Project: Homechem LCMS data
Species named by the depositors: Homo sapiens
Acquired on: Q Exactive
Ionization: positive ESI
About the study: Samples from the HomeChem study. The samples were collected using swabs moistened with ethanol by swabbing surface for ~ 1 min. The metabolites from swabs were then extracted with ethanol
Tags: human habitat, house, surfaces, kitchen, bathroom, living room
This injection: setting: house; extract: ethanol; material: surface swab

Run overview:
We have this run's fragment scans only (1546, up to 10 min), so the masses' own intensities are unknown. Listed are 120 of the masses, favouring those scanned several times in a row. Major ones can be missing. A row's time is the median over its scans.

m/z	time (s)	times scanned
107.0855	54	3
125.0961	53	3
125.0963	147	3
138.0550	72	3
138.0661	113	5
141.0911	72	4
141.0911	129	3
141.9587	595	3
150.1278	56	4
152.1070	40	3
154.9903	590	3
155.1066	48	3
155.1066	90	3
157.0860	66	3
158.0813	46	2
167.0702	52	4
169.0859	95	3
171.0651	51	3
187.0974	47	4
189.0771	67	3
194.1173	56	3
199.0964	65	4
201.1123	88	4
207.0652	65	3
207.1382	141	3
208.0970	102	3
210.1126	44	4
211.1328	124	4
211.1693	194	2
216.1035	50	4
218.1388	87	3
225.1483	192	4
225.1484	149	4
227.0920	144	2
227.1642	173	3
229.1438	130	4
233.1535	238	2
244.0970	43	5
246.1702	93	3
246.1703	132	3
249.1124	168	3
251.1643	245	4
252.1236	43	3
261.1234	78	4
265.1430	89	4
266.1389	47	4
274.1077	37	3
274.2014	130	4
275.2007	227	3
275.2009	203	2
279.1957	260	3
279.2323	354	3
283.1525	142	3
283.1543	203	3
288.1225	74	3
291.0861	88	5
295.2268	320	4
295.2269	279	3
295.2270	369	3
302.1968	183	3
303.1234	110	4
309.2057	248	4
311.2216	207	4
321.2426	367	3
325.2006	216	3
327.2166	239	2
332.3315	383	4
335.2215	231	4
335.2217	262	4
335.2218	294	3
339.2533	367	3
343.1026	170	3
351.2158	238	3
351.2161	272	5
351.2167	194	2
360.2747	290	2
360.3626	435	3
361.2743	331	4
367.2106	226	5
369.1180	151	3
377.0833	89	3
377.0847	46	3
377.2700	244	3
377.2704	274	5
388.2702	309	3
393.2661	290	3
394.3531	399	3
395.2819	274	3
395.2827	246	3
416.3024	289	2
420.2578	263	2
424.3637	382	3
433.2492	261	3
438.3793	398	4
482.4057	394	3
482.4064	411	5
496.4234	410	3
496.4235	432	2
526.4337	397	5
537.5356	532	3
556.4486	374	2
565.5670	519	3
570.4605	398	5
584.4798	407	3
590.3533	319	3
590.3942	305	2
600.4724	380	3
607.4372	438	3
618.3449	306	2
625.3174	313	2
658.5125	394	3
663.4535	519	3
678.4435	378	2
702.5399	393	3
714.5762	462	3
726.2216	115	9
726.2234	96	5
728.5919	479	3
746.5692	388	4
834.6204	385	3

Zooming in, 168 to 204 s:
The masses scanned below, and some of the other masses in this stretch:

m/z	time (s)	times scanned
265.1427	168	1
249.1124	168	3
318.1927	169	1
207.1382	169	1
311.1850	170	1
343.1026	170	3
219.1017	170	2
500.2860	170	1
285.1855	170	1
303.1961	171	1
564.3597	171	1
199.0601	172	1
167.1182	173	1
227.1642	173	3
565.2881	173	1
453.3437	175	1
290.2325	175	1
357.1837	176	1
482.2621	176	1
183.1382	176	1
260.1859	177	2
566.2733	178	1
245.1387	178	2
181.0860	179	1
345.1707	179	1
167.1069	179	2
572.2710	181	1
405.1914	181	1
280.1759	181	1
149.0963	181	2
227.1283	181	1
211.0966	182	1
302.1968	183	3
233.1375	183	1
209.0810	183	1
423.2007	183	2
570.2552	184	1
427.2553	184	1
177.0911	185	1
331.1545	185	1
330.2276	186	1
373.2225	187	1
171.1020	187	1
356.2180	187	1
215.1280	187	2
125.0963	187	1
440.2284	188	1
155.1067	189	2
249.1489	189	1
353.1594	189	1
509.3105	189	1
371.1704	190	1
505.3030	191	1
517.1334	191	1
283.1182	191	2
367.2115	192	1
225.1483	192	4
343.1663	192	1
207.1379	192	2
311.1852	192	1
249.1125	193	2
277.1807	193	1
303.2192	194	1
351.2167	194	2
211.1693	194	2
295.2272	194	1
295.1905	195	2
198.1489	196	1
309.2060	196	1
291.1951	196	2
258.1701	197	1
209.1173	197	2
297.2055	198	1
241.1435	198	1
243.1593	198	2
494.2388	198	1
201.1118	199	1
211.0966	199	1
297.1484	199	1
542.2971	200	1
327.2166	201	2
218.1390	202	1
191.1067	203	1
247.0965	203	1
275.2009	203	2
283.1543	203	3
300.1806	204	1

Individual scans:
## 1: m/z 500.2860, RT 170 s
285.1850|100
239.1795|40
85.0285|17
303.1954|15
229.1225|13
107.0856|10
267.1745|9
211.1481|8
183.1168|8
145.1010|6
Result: Ion C25H42NO9+, likely [M+NH4]+ of C25H38O9; structure open. Some main peaks are unassigned, so the spectrum may be mixed.

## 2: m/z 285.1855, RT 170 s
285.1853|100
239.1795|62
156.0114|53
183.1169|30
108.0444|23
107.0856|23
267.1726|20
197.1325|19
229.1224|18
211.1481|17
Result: Ion formula C19H25O2+; adduct and structure open.
Peak formulas, by exact mass: 285.1853: precursor | 239.1795: C18H23+ loss of CH2O2 | 229.1224: C15H17O2+ loss of C4H8 | 211.1481: C16H19+ loss of C3H6O2 | 197.1325: C15H17+ loss of C4H8O2 | 183.1169: C14H15+ loss of C5H10O2 | 107.0856: C8H11+ loss of C11H14O2

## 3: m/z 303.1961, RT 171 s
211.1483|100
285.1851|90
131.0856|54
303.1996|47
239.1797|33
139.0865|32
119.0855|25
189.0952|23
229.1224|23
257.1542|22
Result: Ion formula C19H27O3+; adduct and structure open.
Peak formulas, by exact mass: 285.1851: C19H25O2+ loss of H2O | 257.1542: C17H21O2+ loss of C2H6O | 239.1797: C18H23+ loss of CH2O2 + H2O | 229.1224: C15H17O2+ loss of C4H10O | 211.1483: C16H19+ loss of C3H8O3 | 131.0856: C10H11+ loss of C9H16O3 | 119.0855: C9H11+ loss of C10H16O3

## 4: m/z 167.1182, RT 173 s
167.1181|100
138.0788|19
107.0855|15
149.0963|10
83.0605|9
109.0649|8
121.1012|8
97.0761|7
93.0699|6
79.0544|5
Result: Ion C9H15N2O+, likely [M+H]+ of C9H14N2O; structure open.
Peak formulas, by exact mass: 167.1181: precursor | 138.0788: C7H10N2O+• | 109.0649: C7H9O+ loss of C2H6N2 | 107.0855: C8H11+ loss of CH4N2O | 97.0761: C5H9N2+ loss of C4H6O | 93.0699: C7H9+ loss of C2H6N2O | 83.0605: C4H7N2+ loss of C5H8O | 79.0544: C6H7+ loss of C3H8N2O
Structure candidates for C9H14N2O [M+H]+, most likely first: CCC(C)c1nccnc1OC: 0.30 | none of these: 0.70

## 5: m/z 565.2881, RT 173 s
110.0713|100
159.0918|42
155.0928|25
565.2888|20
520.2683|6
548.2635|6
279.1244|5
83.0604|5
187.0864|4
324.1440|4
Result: Ion C28H37N8O5+, likely [M+H]+ of C28H36N8O5; structure open.
Peak formulas, by exact mass: 565.2888: precursor | 548.2635: C28H34N7O5+ loss of NH3 | 520.2683: C27H34N7O4+ loss of CH3NO | 279.1244: C16H15N4O+ | 187.0864: C11H11N2O+ | 159.0918: C10H11N2+ | 155.0928: C6H11N4O+ | 110.0713: C5H8N3+ | 83.0604: C4H7N2+
Structure candidates for C28H36N8O5 [M+H]+, most likely first: CC(C)CC(NC(=O)C1CCC(=O)N1)C(=O)NC(Cc1c[nH]c2ccccc12)C(=O)NC(Cc1cnc[nH]1)C(N)=O (in silico): 0.06 | CCC(C)C(NC(=O)C1CCC(=O)N1)C(=O)NC(Cc1c[nH]c2ccccc12)C(=O)NC(Cc1cnc[nH]1)C(N)=O (in silico): 0.06 | none of these: 0.88

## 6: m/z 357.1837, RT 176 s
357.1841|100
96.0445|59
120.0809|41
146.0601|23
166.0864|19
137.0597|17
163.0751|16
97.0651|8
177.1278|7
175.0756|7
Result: Candidate ion formulas, none certain: C17H29N2O4S+, score 0.79. The first would be C17H28N2O4S as [M+H]+. Assuming C17H29N2O4S+: assigned product ions: 177.1278 C12H17O+, 175.0756 C11H11O2+, 166.0864 C9H12NO2+, 163.0751 C10H11O2+, 146.0601 C9H8NO+, 137.0597 C8H9O2+, 120.0809 C8H10N+, 97.0651 C6H9O+, 96.0445 C5H6NO+.

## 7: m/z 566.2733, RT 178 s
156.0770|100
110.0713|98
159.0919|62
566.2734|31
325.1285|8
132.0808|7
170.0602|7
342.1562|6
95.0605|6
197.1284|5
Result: Ion C28H36N7O6+, likely [M+H]+ of C28H35N7O6; structure open. Class: Polypeptides.
Peak formulas, by exact mass: 566.2734: precursor | 342.1562: C17H20N5O3+ | 197.1284: C10H17N2O2+ | 170.0602: C11H8NO+ | 159.0919: C10H11N2+ | 156.0770: C6H10N3O2+ | 132.0808: C9H10N+ | 110.0713: C5H8N3+ | 95.0605: C5H7N2+
Structure candidates, most likely first: CCC(C)C(NC(=O)C1CCC(=O)N1)C(=O)NC(Cc1c[nH]c2ccccc12)C(=O)NC(Cc1cnc[nH]1)C(=O)O as [M+H]+ (in silico): 0.14 | CC(C)CC(NC(=O)C1CCC(=O)N1)C(=O)NC(Cc1c[nH]c2ccccc12)C(=O)NC(Cc1cnc[nH]1)C(=O)O as [M+H]+ (in silico): 0.04 | CCC(C)C(NC(=O)C(N)CCC(=O)O)C(=O)NC(Cc1c[nH]c2ccccc12)C(=O)NC(Cc1cnc[nH]1)C(=O)O as [M+H-H2O]+ (in silico): 0.03 | none of these: 0.79

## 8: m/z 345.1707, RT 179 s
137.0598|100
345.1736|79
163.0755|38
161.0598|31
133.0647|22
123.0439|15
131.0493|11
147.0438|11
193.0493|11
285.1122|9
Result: Candidate ion formulas, none certain: C20H25O5+, score 0.63. Assuming C20H25O5+: fragment formulas: 285.1122 C17H17O4+, 193.0493 C10H9O4+, 163.0755 C10H11O2+, 161.0598 C10H9O2+, 147.0438 C9H7O2+, 137.0598 C8H9O2+, 133.0647 C9H9O+, 131.0493 C9H7O+, 123.0439 C7H7O2+.

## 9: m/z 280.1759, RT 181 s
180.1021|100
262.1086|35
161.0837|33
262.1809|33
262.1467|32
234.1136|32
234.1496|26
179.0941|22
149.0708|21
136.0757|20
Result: Ion formula C12H26NO6+; adduct and structure open. This scan alone may not settle the call.
Peak formulas, by exact mass: 180.1021: C10H14NO2+ | 179.0941: C10H13NO2+• | 161.0837: C10H11NO+•

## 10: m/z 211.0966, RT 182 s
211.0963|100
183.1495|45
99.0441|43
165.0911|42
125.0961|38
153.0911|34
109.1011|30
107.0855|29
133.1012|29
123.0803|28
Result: Precursor loses CH2O2 to 165.0911, C3H2O3 to 125.0961. Small ions: 133.1012 C10H13+, 125.0961 C8H13O+, 123.0803 C8H11O+, 109.1011 C8H13+, 107.0855 C8H11+, 99.0441 C5H7O2+.

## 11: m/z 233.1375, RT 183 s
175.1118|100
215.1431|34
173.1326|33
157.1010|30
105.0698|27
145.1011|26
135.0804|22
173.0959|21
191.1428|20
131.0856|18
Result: Ion formula C11H21O5+; adduct and structure open. This ion alone may not settle the call.

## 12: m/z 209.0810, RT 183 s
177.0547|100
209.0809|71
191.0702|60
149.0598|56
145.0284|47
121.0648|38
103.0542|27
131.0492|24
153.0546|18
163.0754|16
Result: [M+H]+ of C11H12O4; best candidate, uncertain: Sinapaldehyde, COc1cc(C=CC=O)cc(OC)c1O.
Peak formulas, by exact mass: 209.0809: precursor | 191.0702: C11H11O3+ loss of H2O | 177.0547: C10H9O3+ loss of CH4O | 163.0754: C10H11O2+ loss of CH2O2 | 153.0546: C8H9O3+ loss of C3H4O | 149.0598: C9H9O2+ loss of C2H4O2 | 145.0284: C9H5O2+ | 131.0492: C9H7O+ loss of C2H6O3 | 121.0648: C8H9O+ loss of C3H4O3 | 103.0542: C8H7+ loss of C3H6O4
Structure candidates for C11H12O4 [M+H]+, most likely first: Sinapaldehyde, COc1cc(C=CC=O)cc(OC)c1O: 0.64 | 6,8-dimethoxy-2H-chromen-7-ol, COc1cc2c(c(OC)c1O)OCC=C2: 0.05 | C=CCC1=CC(=O)C(OC)=C(OC)C1=O (in silico): 0.03 | none of these: 0.28

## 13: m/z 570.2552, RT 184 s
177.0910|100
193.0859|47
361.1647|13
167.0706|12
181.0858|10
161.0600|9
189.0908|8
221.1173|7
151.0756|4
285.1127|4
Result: Tentatively COc1cc(C2Oc3c(OC)cc(CCCO)cc3C2COC2OC(CO)C(O)C(O)C2O)cc(OC)c1O or a related isomer (C27H36O12, [M+NH4]+). Class: 2-arylbenzofuran flavonoids.
Peak formulas, by exact mass: 361.1647: C20H25O6+ | 221.1173: C13H17O3+ | 193.0859: C11H13O3+ | 189.0908: C12H13O2+ | 181.0858: C10H13O3+ | 177.0910: C11H13O2+ | 167.0706: C9H11O3+ | 161.0600: C10H9O2+ | 151.0756: C9H11O2+
Structure candidates for C27H36O12 [M+NH4]+, most likely first: COc1cc(C2Oc3c(OC)cc(CCCO)cc3C2COC2OC(CO)C(O)C(O)C2O)cc(OC)c1O: 0.25 | none of these: 0.75

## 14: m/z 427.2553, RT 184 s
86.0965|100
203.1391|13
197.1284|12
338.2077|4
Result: Ion C20H35N4O6+, likely [M+H]+ of C20H34N4O6; structure open. Class: Polypeptides.
Peak formulas, by exact mass: 338.2077: C17H28N3O4+ loss of C3H7NO2 | 203.1391: C9H19N2O3+ | 197.1284: C10H17N2O2+ | 86.0965: C5H12N+

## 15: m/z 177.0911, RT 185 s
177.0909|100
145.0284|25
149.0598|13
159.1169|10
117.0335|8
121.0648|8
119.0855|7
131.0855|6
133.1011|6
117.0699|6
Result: Ion formula C11H13O2+; adduct and structure open.
Peak formulas, by exact mass: 177.0909: precursor | 149.0598: C9H9O2+ loss of C2H4 | 133.1011: C10H13+ loss of CO2 | 131.0855: C10H11+ loss of CH2O2 | 121.0648: C8H9O+ loss of C3H4O | 119.0855: C9H11+ loss of C2H2O2 | 117.0699: C9H9+ loss of C2H4O2 | 117.0335: C8H5O+ loss of C3H8O
Structure candidates for C11H14O3 [M+H-H2O]+, most likely first: Methoxyeugenol, C=CCc1cc(OC)c(O)c(OC)c1: 0.11 | none of these: 0.89

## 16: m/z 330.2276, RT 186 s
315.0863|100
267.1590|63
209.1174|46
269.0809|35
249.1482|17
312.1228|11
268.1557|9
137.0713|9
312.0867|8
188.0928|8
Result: Ion formula C17H32NO5+; adduct and structure open. Some main peaks are unassigned, so the spectrum may be mixed.

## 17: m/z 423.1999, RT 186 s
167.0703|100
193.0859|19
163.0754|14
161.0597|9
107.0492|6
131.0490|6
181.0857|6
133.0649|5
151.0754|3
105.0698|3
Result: [M+H]+ of C22H30O8; best candidate, uncertain: 5,5'-Dimethoxysecoisolariciresinol, COc1cc(CC(CO)C(CO)Cc2cc(OC)c(O)c(OC)c2)cc(OC)c1O.
Peak formulas, by exact mass: 193.0859: C11H13O3+ | 181.0857: C10H13O3+ | 167.0703: C9H11O3+ | 163.0754: C10H11O2+ | 161.0597: C10H9O2+ | 133.0649: C9H9O+ | 131.0490: C9H7O+ | 107.0492: C7H7O+
Structure candidates for C22H30O8 [M+H]+, most likely first: 5,5'-Dimethoxysecoisolariciresinol, COc1cc(CC(CO)C(CO)Cc2cc(OC)c(O)c(OC)c2)cc(OC)c1O: 0.56 | COc1cc(CC(O)C(O)CC(O)CCc2cc(OC)c(O)c(OC)c2)ccc1O: 0.04 | none of these: 0.40

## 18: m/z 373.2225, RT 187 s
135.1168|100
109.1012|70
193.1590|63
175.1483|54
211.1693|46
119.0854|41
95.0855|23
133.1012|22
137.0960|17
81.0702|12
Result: Ion C19H33O7+, likely [M+H]+ of C19H32O7; structure open. Class: Fatty Acyls.
Peak formulas, by exact mass: 211.1693: C13H23O2+ loss of C6H10O5 | 193.1590: C13H21O+ loss of C6H12O6 | 175.1483: C13H19+ loss of C6H14O7 | 137.0960: C9H13O+ | 135.1168: C10H15+ | 133.1012: C10H13+ | 119.0854: C9H11+ | 109.1012: C8H13+ | 95.0855: C7H11+ | 81.0702: C6H9+
Structure candidates for C19H32O7 [M+H]+, most likely first: CC1=CC(=O)CC(C)(C)C1CCC(C)OC1OC(CO)C(O)C(O)C1O: 0.12 | none of these: 0.88

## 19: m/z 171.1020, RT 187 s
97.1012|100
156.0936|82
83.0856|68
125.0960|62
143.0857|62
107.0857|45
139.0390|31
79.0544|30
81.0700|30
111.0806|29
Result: Ion C9H15O3+, likely [M+H]+ of C9H14O3; structure open.
Peak formulas, by exact mass: 125.0960: C8H13O+ loss of CH2O2 | 111.0806: C7H11O+ loss of C2H4O2 | 107.0857: C8H11+ loss of CH2O2 + H2O | 97.1012: C7H13+ loss of C2H2O3 | 83.0856: C6H11+ loss of C3H4O3 | 81.0700: C6H9+ loss of C3H6O3 | 79.0544: C6H7+ loss of C3H8O3

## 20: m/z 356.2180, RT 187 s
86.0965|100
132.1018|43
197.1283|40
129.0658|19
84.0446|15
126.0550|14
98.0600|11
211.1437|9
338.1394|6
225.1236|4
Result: Ion formula C17H30N3O5+; adduct and structure open.
Peak formulas, by exact mass: 211.1437: C11H19N2O2+ loss of C6H11NO3 | 197.1283: C10H17N2O2+ loss of C7H13NO3 | 132.1018: C6H14NO2+ | 129.0658: C5H9N2O2+ | 126.0550: C6H8NO2+ | 98.0600: C5H8NO+ | 86.0965: C5H12N+ | 84.0446: C4H6NO+

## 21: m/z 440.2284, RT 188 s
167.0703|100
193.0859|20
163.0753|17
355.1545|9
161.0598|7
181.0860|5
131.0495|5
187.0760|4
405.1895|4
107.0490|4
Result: Comes out with scan 17, and together they fit one molecule, C22H30O8, as [M+H]+ there and [M+NH4]+ here. [M+NH4]+ of C22H30O8; best candidate, uncertain: 5,5'-Dimethoxysecoisolariciresinol, COc1cc(CC(CO)C(CO)Cc2cc(OC)c(O)c(OC)c2)cc(OC)c1O.
Peak formulas, by exact mass: 405.1895: C22H29O7+ loss of H2O + NH3 | 355.1545: C21H23O5+ | 193.0859: C11H13O3+ | 187.0760: C12H11O2+ | 181.0860: C10H13O3+ | 167.0703: C9H11O3+ | 163.0753: C10H11O2+ | 161.0598: C10H9O2+ | 131.0495: C9H7O+ | 107.0490: C7H7O+
Structure candidates for C22H30O8 [M+NH4]+, most likely first: 5,5'-Dimethoxysecoisolariciresinol, COc1cc(CC(CO)C(CO)Cc2cc(OC)c(O)c(OC)c2)cc(OC)c1O: 0.54 | none of these: 0.46

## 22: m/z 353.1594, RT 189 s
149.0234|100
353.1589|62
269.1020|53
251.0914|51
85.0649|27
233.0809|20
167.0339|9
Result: Ion formula C18H25O7+; adduct and structure open. Class: Benzene and substituted derivatives.
Peak formulas, by exact mass: 353.1589: precursor | 269.1020: C13H17O6+ loss of C5H8O | 251.0914: C13H15O5+ loss of C5H10O2 | 233.0809: C13H13O4+ loss of C5H12O3 | 167.0339: C8H7O4+ loss of C10H18O3 | 149.0234: C8H5O3+ | 85.0649: C5H9O+

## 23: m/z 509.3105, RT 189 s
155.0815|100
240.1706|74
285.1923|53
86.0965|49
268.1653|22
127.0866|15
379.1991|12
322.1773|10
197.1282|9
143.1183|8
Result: Small ions: 155.0815 C7H11N2O2+, 143.1183 C7H15N2O+, 127.0866 C6H11N2O+, 86.0965 C5H12N+. Often a marker: 86.0965 (leucine or isoleucine immonium); isomers are possible.

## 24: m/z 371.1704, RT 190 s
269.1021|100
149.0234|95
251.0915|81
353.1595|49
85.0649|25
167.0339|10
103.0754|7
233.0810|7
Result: Tentatively CC(CO)(CO)COC(=O)c1ccc(C(=O)OCC(C)(CO)CO)cc1 or a related isomer (C18H26O8, [M+H]+). Class: Benzene and substituted derivatives.
Peak formulas, by exact mass: 353.1595: C18H25O7+ loss of H2O | 269.1021: C13H17O6+ loss of C5H10O2 | 251.0915: C13H15O5+ loss of C5H12O3 | 167.0339: C8H7O4+ | 149.0234: C8H5O3+ | 103.0754: C5H11O2+ | 85.0649: C5H9O+
Structure candidates for C18H26O8 [M+H]+, most likely first: CC(CO)(CO)COC(=O)c1ccc(C(=O)OCC(C)(CO)CO)cc1: 0.18 | CC(CO)(CO)COC(=O)c1ccccc1C(=O)OCC(C)(CO)CO: 0.05 | bis(3,5-dihydroxypentyl) benzene-1,3-dicarboxylate, O=C(OCCC(O)CCO)c1cccc(C(=O)OCCC(O)CCO)c1: 0.03 | bis(2,3-dihydroxypentan-3-yl) benzene-1,4-dicarboxylate, CCC(O)(OC(=O)c1ccc(C(=O)OC(O)(CC)C(C)O)cc1)C(C)O: 0.03 | none of these: 0.71

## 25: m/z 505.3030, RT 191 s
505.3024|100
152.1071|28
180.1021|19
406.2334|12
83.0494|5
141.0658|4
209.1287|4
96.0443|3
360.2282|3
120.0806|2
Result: Small ions: 152.1071 C9H14NO+, 141.0658 C6H9N2O2+, 120.0806 C8H10N+, 96.0443 C5H6NO+, 83.0494 C5H7O+. Candidate ion formulas, none certain: C26H41N4O6+, score 0.11.

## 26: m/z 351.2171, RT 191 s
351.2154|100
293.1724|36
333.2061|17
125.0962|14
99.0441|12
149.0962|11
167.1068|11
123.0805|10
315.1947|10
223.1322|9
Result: Ion formula C20H31O5+; adduct and structure open.
Peak formulas, by exact mass: 351.2154: precursor | 333.2061: C20H29O4+ loss of H2O | 315.1947: C20H27O3+ loss of 2 H2O | 223.1322: C13H19O3+ loss of C7H12O2 | 167.1068: C10H15O2+ loss of C10H16O3 | 149.0962: C10H13O+ | 125.0962: C8H13O+ | 123.0805: C8H11O+ | 99.0441: C5H7O2+

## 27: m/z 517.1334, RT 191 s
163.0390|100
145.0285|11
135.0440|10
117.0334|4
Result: [M+H]+ of C25H24O12: Isochlorogenic acid A, O=C(C=Cc1ccc(O)c(O)c1)OC1CC(O)(C(=O)O)CC(OC(=O)C=Cc2ccc(O)c(O)c2)C1O, or an isomer much like it. Class: Organooxygen compounds.
Peak formulas, by exact mass: 163.0390: C9H7O3+ | 145.0285: C9H5O2+ | 135.0440: C8H7O2+
Structure candidates for C25H24O12 [M+H]+, most likely first: Isochlorogenic acid A, O=C(C=Cc1ccc(O)c(O)c1)OC1CC(O)(C(=O)O)CC(OC(=O)C=Cc2ccc(O)c(O)c2)C1O: 0.42 | 3,4-di-O-caffeoylquinic acid, O=C(C=Cc1ccc(O)c(O)c1)OC1CC(O)(C(=O)O)CC(O)C1OC(=O)C=Cc1ccc(O)c(O)c1: 0.17 | Cynarin, O=C(C=Cc1ccc(O)c(O)c1)OC1CC(OC(=O)C=Cc2ccc(O)c(O)c2)(C(=O)O)CC(O)C1O: 0.13 | 1,4-Dicaffeoylquinic acid, O=C(C=Cc1ccc(O)c(O)c1)OC1C(O)CC(OC(=O)C=Cc2ccc(O)c(O)c2)(C(=O)O)CC1O: 0.06 | none of these: 0.22

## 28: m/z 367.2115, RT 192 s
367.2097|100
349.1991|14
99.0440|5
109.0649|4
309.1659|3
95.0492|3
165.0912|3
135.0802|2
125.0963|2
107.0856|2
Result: Ion formula probably C18H32NaO6+.
Peak formulas, by exact mass: 367.2097: precursor | 349.1991: C18H30NaO5+ loss of H2O | 309.1659: C15H26NaO5+ loss of C3H6O | 165.0912: C10H13O2+ | 135.0802: C9H11O+ | 125.0963: C8H13O+ | 109.0649: C7H9O+ | 107.0856: C8H11+ | 99.0440: C5H7O2+ | 95.0492: C6H7O+

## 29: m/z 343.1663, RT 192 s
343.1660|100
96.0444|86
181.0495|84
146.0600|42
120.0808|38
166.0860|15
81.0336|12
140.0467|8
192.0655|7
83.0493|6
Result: Small ions: 120.0808 C8H10N+, 96.0444 C5H6NO+, 83.0493 C5H7O+, 81.0336 C5H5O+. Often a marker: 120.0808 (phenylalanine immonium); isomers are possible. Candidate ion formulas, none certain: C19H23N2O4+, score 0.31.

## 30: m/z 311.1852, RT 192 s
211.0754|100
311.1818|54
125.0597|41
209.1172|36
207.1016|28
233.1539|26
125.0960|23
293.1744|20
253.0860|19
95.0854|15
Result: Reads as calcium adduct ion (CaC11H31N2O5+).

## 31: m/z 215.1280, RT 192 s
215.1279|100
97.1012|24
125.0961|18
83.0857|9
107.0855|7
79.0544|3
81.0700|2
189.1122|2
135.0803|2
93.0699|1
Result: [M+H]+ of C11H18O4; best candidate, uncertain: Ethylene azelate, O=C1CCCCCCCC(=O)OCCO1.
Peak formulas, by exact mass: 215.1279: precursor | 189.1122: C9H17O4+ loss of C2H2 | 135.0803: C9H11O+ | 125.0961: C8H13O+ loss of C3H6O3 | 107.0855: C8H11+ loss of C3H8O4 | 97.1012: C7H13+ loss of C4H6O4 | 93.0699: C7H9+ loss of C4H10O4 | 83.0857: C6H11+ loss of C5H8O4 | 81.0700: C6H9+ loss of C5H10O4 | 79.0544: C6H7+ loss of C5H12O4
Structure candidates, most likely first: Ethylene azelate, O=C1CCCCCCCC(=O)OCCO1 as [M+H]+: 0.52 | 9-(2-hydroxyethoxy)-9-oxononanoic acid, O=C(O)CCCCCCCC(=O)OCCO as [M+H-H2O]+ (in silico): 0.05 | none of these: 0.43

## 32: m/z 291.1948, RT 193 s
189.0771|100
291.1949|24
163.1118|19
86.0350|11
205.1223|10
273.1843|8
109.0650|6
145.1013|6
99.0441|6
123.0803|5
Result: Ion formula probably C18H27O3+. Some main peaks are unassigned, so the spectrum may be mixed.

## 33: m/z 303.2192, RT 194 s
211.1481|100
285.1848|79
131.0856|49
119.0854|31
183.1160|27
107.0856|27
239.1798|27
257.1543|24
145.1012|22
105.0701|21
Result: Unknown.

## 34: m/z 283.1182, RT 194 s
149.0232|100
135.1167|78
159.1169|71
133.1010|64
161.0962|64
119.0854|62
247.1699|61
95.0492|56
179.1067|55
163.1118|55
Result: Ion formula C14H19O6+; adduct and structure open.
Peak formulas, by exact mass: 179.1067: C11H15O2+ loss of C3H4O4 | 163.1118: C11H15O+ loss of C3H4O5 | 161.0962: C11H13O+ loss of C3H6O5 | 159.1169: C12H15+ loss of C2H4O6 | 149.0232: C8H5O3+ loss of C6H14O3 | 135.1167: C10H15+ loss of C4H4O6 | 133.1010: C10H13+ loss of C4H6O6 | 119.0854: C9H11+ loss of C5H8O6 | 95.0492: C6H7O+ loss of C8H12O5

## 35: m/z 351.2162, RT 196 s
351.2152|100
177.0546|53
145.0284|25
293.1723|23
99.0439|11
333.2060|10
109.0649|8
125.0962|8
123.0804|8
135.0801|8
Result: Ion formula probably C20H31O5+.
Peak formulas, by exact mass: 351.2152: precursor | 333.2060: C20H29O4+ loss of H2O | 177.0546: C10H9O3+ loss of C10H22O2 | 145.0284: C9H5O2+ | 135.0801: C9H11O+ | 125.0962: C8H13O+ | 123.0804: C8H11O+ | 109.0649: C7H9O+ | 99.0439: C5H7O2+

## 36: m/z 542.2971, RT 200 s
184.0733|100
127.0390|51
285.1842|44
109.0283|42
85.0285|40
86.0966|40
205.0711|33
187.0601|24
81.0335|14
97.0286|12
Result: Candidate ion formulas, none certain: C27H44NO10+, score 0.72. Assuming C27H44NO10+: assigned product ions: 285.1842 C19H25O2+, 205.0711 C8H13O6+, 187.0601 C8H11O5+, 127.0390 C6H7O3+, 109.0283 C6H5O2+, 97.0286 C5H5O2+, 85.0285 C4H5O2+, 81.0335 C5H5O+.

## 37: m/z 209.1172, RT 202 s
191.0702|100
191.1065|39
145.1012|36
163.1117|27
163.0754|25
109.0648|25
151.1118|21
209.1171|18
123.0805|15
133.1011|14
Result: Ion formula C12H17O3+; adduct and structure open.
Peak formulas, by exact mass: 209.1171: precursor | 191.1065: C12H15O2+ loss of H2O | 163.1117: C11H15O+ loss of CH2O2 | 163.0754: C10H11O2+ loss of C2H6O | 151.1118: C10H15O+ loss of C2H2O2 | 145.1012: C11H13+ loss of CH2O2 + H2O | 133.1011: C10H13+ loss of C2H4O3 | 123.0805: C8H11O+ loss of C4H6O2 | 109.0648: C7H9O+ loss of C5H8O2

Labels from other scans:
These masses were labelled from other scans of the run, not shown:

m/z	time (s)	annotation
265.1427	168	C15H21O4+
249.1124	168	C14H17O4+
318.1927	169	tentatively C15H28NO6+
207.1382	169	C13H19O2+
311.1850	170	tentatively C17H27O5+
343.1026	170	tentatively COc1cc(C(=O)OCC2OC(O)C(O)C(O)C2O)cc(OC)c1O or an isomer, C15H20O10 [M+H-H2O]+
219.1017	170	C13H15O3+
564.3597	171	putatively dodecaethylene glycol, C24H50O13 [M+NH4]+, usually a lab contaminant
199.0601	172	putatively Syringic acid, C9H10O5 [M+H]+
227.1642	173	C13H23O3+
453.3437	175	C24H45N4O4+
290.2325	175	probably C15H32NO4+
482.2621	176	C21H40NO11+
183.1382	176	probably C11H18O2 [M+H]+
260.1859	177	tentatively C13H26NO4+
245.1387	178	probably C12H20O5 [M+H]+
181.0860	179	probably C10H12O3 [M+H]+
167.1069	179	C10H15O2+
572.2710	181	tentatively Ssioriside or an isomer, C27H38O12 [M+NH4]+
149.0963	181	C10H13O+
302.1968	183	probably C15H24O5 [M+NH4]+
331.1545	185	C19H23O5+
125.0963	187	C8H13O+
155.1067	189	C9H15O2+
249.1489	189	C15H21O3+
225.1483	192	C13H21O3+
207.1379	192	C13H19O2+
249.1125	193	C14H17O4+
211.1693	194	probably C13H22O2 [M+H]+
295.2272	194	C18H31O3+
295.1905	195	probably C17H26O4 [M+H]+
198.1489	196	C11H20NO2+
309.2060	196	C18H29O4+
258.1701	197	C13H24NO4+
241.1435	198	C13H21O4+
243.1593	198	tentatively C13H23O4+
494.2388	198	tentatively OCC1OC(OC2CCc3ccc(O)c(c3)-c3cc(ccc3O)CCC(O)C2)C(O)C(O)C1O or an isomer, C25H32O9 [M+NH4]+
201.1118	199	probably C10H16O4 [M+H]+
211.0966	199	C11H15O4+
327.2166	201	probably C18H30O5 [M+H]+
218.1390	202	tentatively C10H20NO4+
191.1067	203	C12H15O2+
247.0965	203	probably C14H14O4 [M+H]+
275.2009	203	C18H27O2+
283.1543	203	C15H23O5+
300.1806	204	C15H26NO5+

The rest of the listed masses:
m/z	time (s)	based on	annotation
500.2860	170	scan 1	probably C25H38O9 [M+NH4]+ (the spectrum may be mixed)
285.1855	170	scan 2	C19H25O2+
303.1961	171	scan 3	C19H27O3+
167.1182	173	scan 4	probably C9H14N2O [M+H]+
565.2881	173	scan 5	probably C28H36N8O5 [M+H]+
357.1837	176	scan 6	unknown
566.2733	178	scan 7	probably C28H35N7O6 [M+H]+
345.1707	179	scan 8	unknown
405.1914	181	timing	probably [M+H-H2O]+ of the molecule that gives 423.2007 (tentatively 5,5'-Dimethoxysecoisolariciresinol)
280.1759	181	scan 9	probably C12H26NO6+
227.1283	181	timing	probably [M+H-H2O]+ of the molecule that gives 245.1387 (C12H20O5)
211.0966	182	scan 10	unknown
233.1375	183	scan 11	probably C11H21O5+
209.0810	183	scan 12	tentatively Sinapaldehyde, C11H12O4 [M+H]+
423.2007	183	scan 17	tentatively 5,5'-Dimethoxysecoisolariciresinol, C22H30O8 [M+H]+
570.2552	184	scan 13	tentatively COc1cc(C2Oc3c(OC)cc(CCCO)cc3C2COC2OC(CO)C(O)C(O)C2O)cc(OC)c1O or an isomer, C27H36O12 [M+NH4]+
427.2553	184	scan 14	probably C20H34N4O6 [M+H]+
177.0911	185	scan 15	C11H13O2+
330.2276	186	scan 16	probably C17H32NO5+ (the spectrum may be mixed)
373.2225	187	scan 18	probably C19H32O7 [M+H]+
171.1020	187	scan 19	probably C9H14O3 [M+H]+
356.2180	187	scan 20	C17H30N3O5+
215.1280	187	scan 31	tentatively Ethylene azelate, C11H18O4 [M+H]+, usually a lab contaminant
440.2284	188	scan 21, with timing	probably [M+NH4]+ of the molecule that gives 423.2007 (tentatively 5,5'-Dimethoxysecoisolariciresinol)
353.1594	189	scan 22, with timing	probably [M+H-H2O]+ of the molecule that gives 371.1704 (tentatively CC(CO)(CO)COC(=O)c1ccc(C(=O)OCC(C)(CO)CO)cc1 or an isomer)
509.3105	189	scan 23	unknown
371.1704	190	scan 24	tentatively CC(CO)(CO)COC(=O)c1ccc(C(=O)OCC(C)(CO)CO)cc1 or an isomer, C18H26O8 [M+H]+
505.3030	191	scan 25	unknown
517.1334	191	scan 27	Isochlorogenic acid A or an isomer, C25H24O12 [M+H]+
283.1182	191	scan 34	C14H19O6+
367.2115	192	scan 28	tentatively C18H32NaO6+
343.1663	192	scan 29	unknown
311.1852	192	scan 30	probably a calcium adduct ion
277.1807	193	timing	probably [M+H-H2O]+ of the molecule that gives 295.1905 (C17H26O4)
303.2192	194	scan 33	unknown
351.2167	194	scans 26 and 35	C20H31O5+
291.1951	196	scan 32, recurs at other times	tentatively C18H27O3+ (the spectrum may be mixed) (perhaps background, or a peak's tail)
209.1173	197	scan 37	C12H17O3+
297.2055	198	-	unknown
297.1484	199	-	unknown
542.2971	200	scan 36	unknown

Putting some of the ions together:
- At 178 s, 2 masses probably come from one molecule, C12H20O5: 245.1387 [M+H]+ and 227.1283 [M+H-H2O]+.
- At 183 s, 3 masses probably come from one molecule, tentatively 5,5'-Dimethoxysecoisolariciresinol (C22H30O8): 423.2007 [M+H]+, 440.2284 [M+NH4]+ and 405.1914 [M+H-H2O]+.
- At 190 s, 2 masses probably come from one molecule, tentatively CC(CO)(CO)COC(=O)c1ccc(C(=O)OCC(C)(CO)CO)cc1 or an isomer (C18H26O8): 371.1704 [M+H]+ and 353.1594 [M+H-H2O]+.
- At 195 s, 2 masses probably come from one molecule, C17H26O4: 295.1905 [M+H]+ and 277.1807 [M+H-H2O]+.